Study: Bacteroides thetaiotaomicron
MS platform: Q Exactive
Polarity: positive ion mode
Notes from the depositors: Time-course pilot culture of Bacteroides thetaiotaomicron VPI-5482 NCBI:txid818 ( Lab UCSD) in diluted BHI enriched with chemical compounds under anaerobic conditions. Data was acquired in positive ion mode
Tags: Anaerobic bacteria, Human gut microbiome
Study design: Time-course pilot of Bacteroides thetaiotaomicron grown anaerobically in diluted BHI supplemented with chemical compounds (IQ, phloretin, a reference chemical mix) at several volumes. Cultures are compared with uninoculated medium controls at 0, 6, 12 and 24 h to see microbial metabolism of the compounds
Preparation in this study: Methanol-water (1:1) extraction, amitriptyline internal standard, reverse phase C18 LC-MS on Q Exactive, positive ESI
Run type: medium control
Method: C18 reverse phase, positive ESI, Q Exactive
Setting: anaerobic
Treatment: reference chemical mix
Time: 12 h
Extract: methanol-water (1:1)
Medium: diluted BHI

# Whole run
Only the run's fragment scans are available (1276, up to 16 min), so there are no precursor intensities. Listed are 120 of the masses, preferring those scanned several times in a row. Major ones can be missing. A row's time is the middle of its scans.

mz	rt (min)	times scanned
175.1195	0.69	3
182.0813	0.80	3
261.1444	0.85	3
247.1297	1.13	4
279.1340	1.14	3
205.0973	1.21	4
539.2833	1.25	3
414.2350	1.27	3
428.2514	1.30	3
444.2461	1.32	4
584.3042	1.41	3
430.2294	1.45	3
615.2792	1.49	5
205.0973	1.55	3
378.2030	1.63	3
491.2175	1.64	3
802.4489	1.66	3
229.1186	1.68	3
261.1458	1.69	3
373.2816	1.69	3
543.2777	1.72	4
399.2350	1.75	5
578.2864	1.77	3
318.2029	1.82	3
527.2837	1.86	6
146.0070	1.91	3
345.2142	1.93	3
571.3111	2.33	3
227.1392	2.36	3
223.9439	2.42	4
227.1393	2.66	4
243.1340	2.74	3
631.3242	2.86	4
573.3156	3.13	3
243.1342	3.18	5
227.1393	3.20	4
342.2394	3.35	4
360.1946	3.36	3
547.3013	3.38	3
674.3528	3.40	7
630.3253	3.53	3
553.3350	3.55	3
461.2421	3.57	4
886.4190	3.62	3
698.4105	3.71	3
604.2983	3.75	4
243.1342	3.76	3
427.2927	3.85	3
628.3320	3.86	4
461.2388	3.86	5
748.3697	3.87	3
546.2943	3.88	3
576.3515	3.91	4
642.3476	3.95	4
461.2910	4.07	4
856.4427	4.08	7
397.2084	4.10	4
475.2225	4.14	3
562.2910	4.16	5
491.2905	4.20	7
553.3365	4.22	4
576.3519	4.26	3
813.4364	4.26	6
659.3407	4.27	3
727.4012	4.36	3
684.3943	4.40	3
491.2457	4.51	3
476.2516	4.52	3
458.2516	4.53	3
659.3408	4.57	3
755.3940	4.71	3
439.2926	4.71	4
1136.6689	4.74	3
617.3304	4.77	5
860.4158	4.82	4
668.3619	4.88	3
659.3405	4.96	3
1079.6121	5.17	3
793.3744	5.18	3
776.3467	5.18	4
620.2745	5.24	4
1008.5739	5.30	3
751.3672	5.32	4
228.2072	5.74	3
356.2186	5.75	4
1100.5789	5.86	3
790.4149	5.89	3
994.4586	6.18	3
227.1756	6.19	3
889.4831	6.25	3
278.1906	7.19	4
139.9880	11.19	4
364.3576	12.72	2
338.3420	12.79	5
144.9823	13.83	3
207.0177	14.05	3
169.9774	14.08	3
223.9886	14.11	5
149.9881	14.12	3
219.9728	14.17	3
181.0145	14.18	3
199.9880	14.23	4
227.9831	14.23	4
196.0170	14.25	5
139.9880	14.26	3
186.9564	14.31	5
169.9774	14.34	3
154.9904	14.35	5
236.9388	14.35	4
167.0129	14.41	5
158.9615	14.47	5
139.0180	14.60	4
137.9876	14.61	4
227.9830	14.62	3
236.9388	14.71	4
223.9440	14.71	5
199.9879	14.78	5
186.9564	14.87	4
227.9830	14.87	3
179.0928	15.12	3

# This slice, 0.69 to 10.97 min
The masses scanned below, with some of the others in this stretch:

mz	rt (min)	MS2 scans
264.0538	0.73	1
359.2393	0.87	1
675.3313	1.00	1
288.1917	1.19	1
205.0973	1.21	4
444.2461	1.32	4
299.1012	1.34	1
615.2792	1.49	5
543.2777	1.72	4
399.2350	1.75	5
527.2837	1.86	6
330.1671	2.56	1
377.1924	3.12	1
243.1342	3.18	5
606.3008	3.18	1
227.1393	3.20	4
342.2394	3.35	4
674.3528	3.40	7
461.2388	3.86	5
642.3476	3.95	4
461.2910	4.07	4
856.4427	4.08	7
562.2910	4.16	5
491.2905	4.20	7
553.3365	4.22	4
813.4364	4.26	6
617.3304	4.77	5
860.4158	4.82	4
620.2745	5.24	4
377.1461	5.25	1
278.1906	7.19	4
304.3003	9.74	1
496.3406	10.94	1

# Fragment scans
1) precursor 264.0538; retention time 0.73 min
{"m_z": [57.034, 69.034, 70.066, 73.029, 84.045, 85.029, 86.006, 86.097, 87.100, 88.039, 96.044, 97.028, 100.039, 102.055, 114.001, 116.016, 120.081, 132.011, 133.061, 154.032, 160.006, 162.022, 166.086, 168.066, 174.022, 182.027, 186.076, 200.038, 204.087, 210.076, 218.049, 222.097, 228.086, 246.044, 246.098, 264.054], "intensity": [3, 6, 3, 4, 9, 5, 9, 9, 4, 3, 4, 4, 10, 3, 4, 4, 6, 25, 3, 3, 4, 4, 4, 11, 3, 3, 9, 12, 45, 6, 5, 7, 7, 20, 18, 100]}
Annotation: Composition C9H14NO6S+; not identified further. Estimated probability 0.99.
Chance of each structure:
  0.49 O=C(O)C1CSC(C(=O)C(O)C(O)C(O)CO)N1 as [M+H-H2O]+
  0.08 O=C1CS(=O)C=CN1C1OC(CO)C(O)C1O as [M+H]+
  0.43 not listed
Assigned peaks:
  57.034 C3H5O+
  69.034 C4H5O+
  70.066 C4H8N+
  73.029 C3H5O2+
  84.045 C4H6NO+
  85.029 C4H5O2+
  86.006 C3H4NS+
  86.097 C5H12N+
  88.039 C3H6NO2+
  96.044 C5H6NO+
  97.028 C5H5O2+
  100.039 C4H6NO2+
  102.055 C4H8NO2+
  114.001 C4H4NOS+
  116.016 C4H6NOS+
  120.081 C8H10N+
  132.011 C4H6NO2S+
  154.032 C7H8NOS+
  160.006 C5H6NO3S+
  162.022 C5H8NO3S+
  166.086 C9H12NO2+ loss of H2O4S
  168.066 C8H10NO3+ loss of CH4O3S
  174.022 C6H8NO3S+ loss of C3H6O3
  182.027 C8H8NO2S+
  186.076 C8H12NO4+ loss of CH2O2S
  200.038 C8H10NO3S+ loss of CH2O2 + H2O
  204.087 C8H14NO5+ loss of COS
  218.049 C8H12NO4S+ loss of CH2O2
  246.044 C9H12NO5S+ loss of H2O
  264.054 precursor

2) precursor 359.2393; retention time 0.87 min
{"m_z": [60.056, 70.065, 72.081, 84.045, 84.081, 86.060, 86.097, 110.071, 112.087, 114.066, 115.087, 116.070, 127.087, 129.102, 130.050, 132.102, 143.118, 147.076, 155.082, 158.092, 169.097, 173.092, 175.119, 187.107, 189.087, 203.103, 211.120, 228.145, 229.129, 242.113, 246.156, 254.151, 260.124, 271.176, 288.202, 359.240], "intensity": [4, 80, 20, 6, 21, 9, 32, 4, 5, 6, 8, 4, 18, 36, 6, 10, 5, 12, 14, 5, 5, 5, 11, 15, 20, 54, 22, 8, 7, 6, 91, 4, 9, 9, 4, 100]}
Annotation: Tentative composition C15H31N6O4+. Estimated probability 0.85.
Assigned peaks:
  70.065 C4H8N+
  72.081 C4H10N+
  84.045 C4H6NO+
  84.081 C5H10N+
  86.060 C4H8NO+
  86.097 C5H12N+
  110.071 C5H8N3+
  112.087 C5H10N3+
  114.066 C4H8N3O+
  115.087 C5H11N2O+
  116.070 C5H10NO2+
  127.087 C6H11N2O+
  129.102 C6H13N2O+
  130.050 C5H8NO3+
  132.102 C6H14NO2+
  143.118 C7H15N2O+
  147.076 C5H11N2O3+
  155.082 C7H11N2O2+
  158.092 C6H12N3O2+
  169.097 C8H13N2O2+
  173.092 C7H13N2O3+
  175.119 C6H15N4O2+
  187.107 C8H15N2O3+
  189.087 C7H13N2O4+
  203.103 C8H15N2O4+
  211.120 C11H17NO3+•
  228.145 C9H18N5O2+
  229.129 C9H17N4O3+
  242.113 C10H16N3O4+
  246.156 C9H20N5O3+
  254.151 C12H20N3O3+
  271.176 C12H23N4O3+ loss of C3H8N2O
  359.240 precursor

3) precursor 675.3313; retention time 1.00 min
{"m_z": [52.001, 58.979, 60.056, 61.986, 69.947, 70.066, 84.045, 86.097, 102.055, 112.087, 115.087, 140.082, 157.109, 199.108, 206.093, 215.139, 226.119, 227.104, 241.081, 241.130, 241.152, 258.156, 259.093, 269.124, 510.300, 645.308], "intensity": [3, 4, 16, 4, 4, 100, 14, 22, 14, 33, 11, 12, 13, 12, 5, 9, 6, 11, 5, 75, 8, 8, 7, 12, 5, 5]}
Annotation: C27H47N8O12+; most likely C27H46N8O12 as [M+H]+. No structure assigned. Estimated probability 0.97.
Assigned peaks:
  70.066 C4H8N+
  84.045 C4H6NO+
  86.097 C5H12N+
  102.055 C4H8NO2+
  112.087 C5H10N3+
  115.087 C5H11N2O+
  140.082 C6H10N3O+
  157.109 C6H13N4O+
  199.108 C9H15N2O3+
  206.093 C10H12N3O2+
  215.139 C10H19N2O3+
  226.119 C10H16N3O3+
  241.130 C10H17N4O3+
  241.152 C8H17N8O+
  258.156 C10H20N5O3+

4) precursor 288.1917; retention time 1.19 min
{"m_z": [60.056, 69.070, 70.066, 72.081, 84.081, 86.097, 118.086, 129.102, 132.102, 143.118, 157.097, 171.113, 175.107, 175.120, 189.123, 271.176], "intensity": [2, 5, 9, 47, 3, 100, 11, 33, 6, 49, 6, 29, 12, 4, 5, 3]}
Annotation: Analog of Gly-Ile (CCC(C)C(NC(=O)CN)C(=O)O); mass difference +99.0684, +C5H9NO. That gives C13H25N3O4 ([M+H]+). The link is tentative.
Assigned peaks:
  69.070 C5H9+
  70.066 C4H8N+
  72.081 C4H10N+
  84.081 C5H10N+
  86.097 C5H12N+
  118.086 C5H12NO2+
  129.102 C6H13N2O+
  132.102 C6H14NO2+
  143.118 C7H15N2O+
  171.113 C8H15N2O2+
  189.123 C8H17N2O3+ loss of C5H9NO

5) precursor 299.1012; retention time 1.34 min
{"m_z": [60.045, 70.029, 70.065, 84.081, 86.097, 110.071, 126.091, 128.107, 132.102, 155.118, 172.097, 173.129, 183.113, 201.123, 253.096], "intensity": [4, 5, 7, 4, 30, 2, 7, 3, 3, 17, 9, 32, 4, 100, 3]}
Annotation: C9H20N2O7P+; most likely C9H19N2O7P as [M+H]+. No structure assigned. Estimated probability 0.99.
Assigned peaks:
  70.029 C3H4NO+
  70.065 C4H8N+
  86.097 C5H12N+
  126.091 C7H12NO+
  155.118 C8H15N2O+
  172.097 C8H14NO3+
  173.129 C8H17N2O2+
  201.123 C9H17N2O3+ loss of H3PO4

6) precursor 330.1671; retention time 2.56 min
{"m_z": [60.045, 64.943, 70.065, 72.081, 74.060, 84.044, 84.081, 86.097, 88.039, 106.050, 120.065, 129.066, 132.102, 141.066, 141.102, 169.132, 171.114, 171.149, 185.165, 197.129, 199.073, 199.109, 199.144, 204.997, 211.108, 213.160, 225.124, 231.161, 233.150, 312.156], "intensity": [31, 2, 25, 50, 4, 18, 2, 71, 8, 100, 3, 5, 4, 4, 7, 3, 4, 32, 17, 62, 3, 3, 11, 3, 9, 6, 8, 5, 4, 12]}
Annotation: Composition C14H24N3O6+; not identified further. Estimated probability 0.97.
Assigned peaks:
  60.045 C2H6NO+
  70.065 C4H8N+
  72.081 C4H10N+
  84.044 C4H6NO+
  86.097 C5H12N+
  88.039 C3H6NO2+
  106.050 C3H8NO3+
  129.066 C5H9N2O2+
  132.102 C6H14NO2+
  141.066 C6H9N2O2+
  141.102 C7H13N2O+
  171.149 C9H19N2O+
  185.165 C10H21N2O+
  197.129 C10H17N2O2+
  199.144 C10H19N2O2+
  211.108 C10H15N2O3+
  213.160 C11H21N2O2+
  225.124 C11H17N2O3+
  233.150 C10H21N2O4+ loss of C4H3NO2
  312.156 C14H22N3O5+ loss of H2O

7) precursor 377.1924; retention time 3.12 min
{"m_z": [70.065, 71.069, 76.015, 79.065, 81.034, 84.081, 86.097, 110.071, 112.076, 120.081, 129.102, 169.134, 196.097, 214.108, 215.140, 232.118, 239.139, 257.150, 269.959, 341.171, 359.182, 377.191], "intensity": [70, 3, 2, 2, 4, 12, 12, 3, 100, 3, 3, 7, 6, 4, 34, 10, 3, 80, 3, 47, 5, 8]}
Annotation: Formula C16H28N2O8 ([M+H]+), rings plus double bonds: 4. No structure assigned.
Assigned peaks:
  70.065 C4H8N+
  81.034 C5H5O+
  84.081 C5H10N+
  86.097 C5H12N+
  112.076 C6H10NO+
  169.134 C9H17N2O+
  196.097 C10H14NO3+
  214.108 C10H16NO4+
  215.140 C10H19N2O3+
  232.118 C10H18NO5+
  257.150 C12H21N2O4+
  341.171 C16H25N2O6+ loss of 2 H2O
  359.182 C16H27N2O7+ loss of H2O
  377.191 precursor

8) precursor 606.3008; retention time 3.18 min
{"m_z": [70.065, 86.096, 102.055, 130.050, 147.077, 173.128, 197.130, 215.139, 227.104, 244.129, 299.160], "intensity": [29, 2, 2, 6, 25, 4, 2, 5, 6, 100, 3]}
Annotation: Composition C25H44N5O12+; not identified further. Estimated probability 0.93.
Assigned peaks:
  70.065 C4H8N+
  130.050 C5H8NO3+
  147.077 C5H11N2O3+
  215.139 C10H19N2O3+
  227.104 C10H15N2O4+
  244.129 C10H18N3O4+

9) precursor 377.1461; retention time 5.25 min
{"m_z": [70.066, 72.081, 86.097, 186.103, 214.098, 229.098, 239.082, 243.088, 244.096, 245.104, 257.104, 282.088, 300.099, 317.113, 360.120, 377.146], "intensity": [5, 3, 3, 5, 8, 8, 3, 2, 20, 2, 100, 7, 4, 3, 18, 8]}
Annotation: Composition C17H21N4O6+; not identified further. Estimated probability 1.00. Likely class: Pteridines and derivatives.
Assigned peaks:
  70.066 C4H8N+
  186.103 C11H12N3+
  214.098 C12H12N3O+
  229.098 C13H13N2O2+
  244.096 C12H12N4O2+•
  257.104 C13H13N4O2+
  282.088 C15H12N3O3+
  360.120 C17H18N3O6+ loss of NH3
  377.146 precursor

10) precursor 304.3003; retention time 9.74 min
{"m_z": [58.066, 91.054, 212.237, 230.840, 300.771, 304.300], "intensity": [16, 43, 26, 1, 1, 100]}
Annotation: Composition C21H38N+; not identified further. Estimated probability 1.00.
Assigned peaks:
  58.066 C3H8N+
  91.054 C7H7+
  212.237 C14H30N+ loss of C7H8
  304.300 precursor

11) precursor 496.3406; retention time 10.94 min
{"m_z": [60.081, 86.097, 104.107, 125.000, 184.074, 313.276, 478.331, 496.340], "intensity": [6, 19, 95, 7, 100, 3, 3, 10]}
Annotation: Level 3: LPC 16:0 | C24H50NO7P | [M+H]+.
Assigned peaks:
  60.081 C3H10N+
  86.097 C5H12N+
  104.107 C5H14NO+
  125.000 C2H6O4P+
  184.074 C5H15NO4P+
  496.340 precursor

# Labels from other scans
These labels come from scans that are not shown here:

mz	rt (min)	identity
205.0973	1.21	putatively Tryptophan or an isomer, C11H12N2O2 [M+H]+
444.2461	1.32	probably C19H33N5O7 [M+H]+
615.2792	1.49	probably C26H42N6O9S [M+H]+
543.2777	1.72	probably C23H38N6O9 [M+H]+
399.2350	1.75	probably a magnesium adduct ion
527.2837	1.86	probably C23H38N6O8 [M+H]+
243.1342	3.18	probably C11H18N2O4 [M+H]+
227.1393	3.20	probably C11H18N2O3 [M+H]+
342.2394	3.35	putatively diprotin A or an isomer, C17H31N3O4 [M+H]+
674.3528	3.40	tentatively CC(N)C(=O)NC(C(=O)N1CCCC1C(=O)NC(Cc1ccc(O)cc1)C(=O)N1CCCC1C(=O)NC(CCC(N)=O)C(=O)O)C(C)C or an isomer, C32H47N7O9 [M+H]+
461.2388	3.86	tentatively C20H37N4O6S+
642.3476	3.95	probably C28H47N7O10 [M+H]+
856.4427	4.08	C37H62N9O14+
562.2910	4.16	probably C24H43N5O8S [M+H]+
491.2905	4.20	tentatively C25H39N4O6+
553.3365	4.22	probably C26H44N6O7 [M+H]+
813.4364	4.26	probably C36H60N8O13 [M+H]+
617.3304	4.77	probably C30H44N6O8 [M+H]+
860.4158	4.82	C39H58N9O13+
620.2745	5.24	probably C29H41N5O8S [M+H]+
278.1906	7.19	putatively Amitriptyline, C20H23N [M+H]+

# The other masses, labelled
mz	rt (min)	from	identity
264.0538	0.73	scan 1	C9H14NO6S+
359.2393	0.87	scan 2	tentatively C15H31N6O4+
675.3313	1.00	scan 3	probably C27H46N8O12 [M+H]+
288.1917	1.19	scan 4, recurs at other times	probably C13H25N3O4 [M+H]+ (perhaps background, or a peak's tail)
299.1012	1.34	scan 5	probably C9H19N2O7P [M+H]+
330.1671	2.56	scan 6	C14H24N3O6+
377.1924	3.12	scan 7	probably C16H28N2O8 [M+H]+
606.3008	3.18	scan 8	C25H44N5O12+
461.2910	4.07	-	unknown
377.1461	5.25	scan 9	C17H21N4O6+
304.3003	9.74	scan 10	C21H38N+
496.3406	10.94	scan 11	LPC 16:0, C24H50NO7P [M+H]+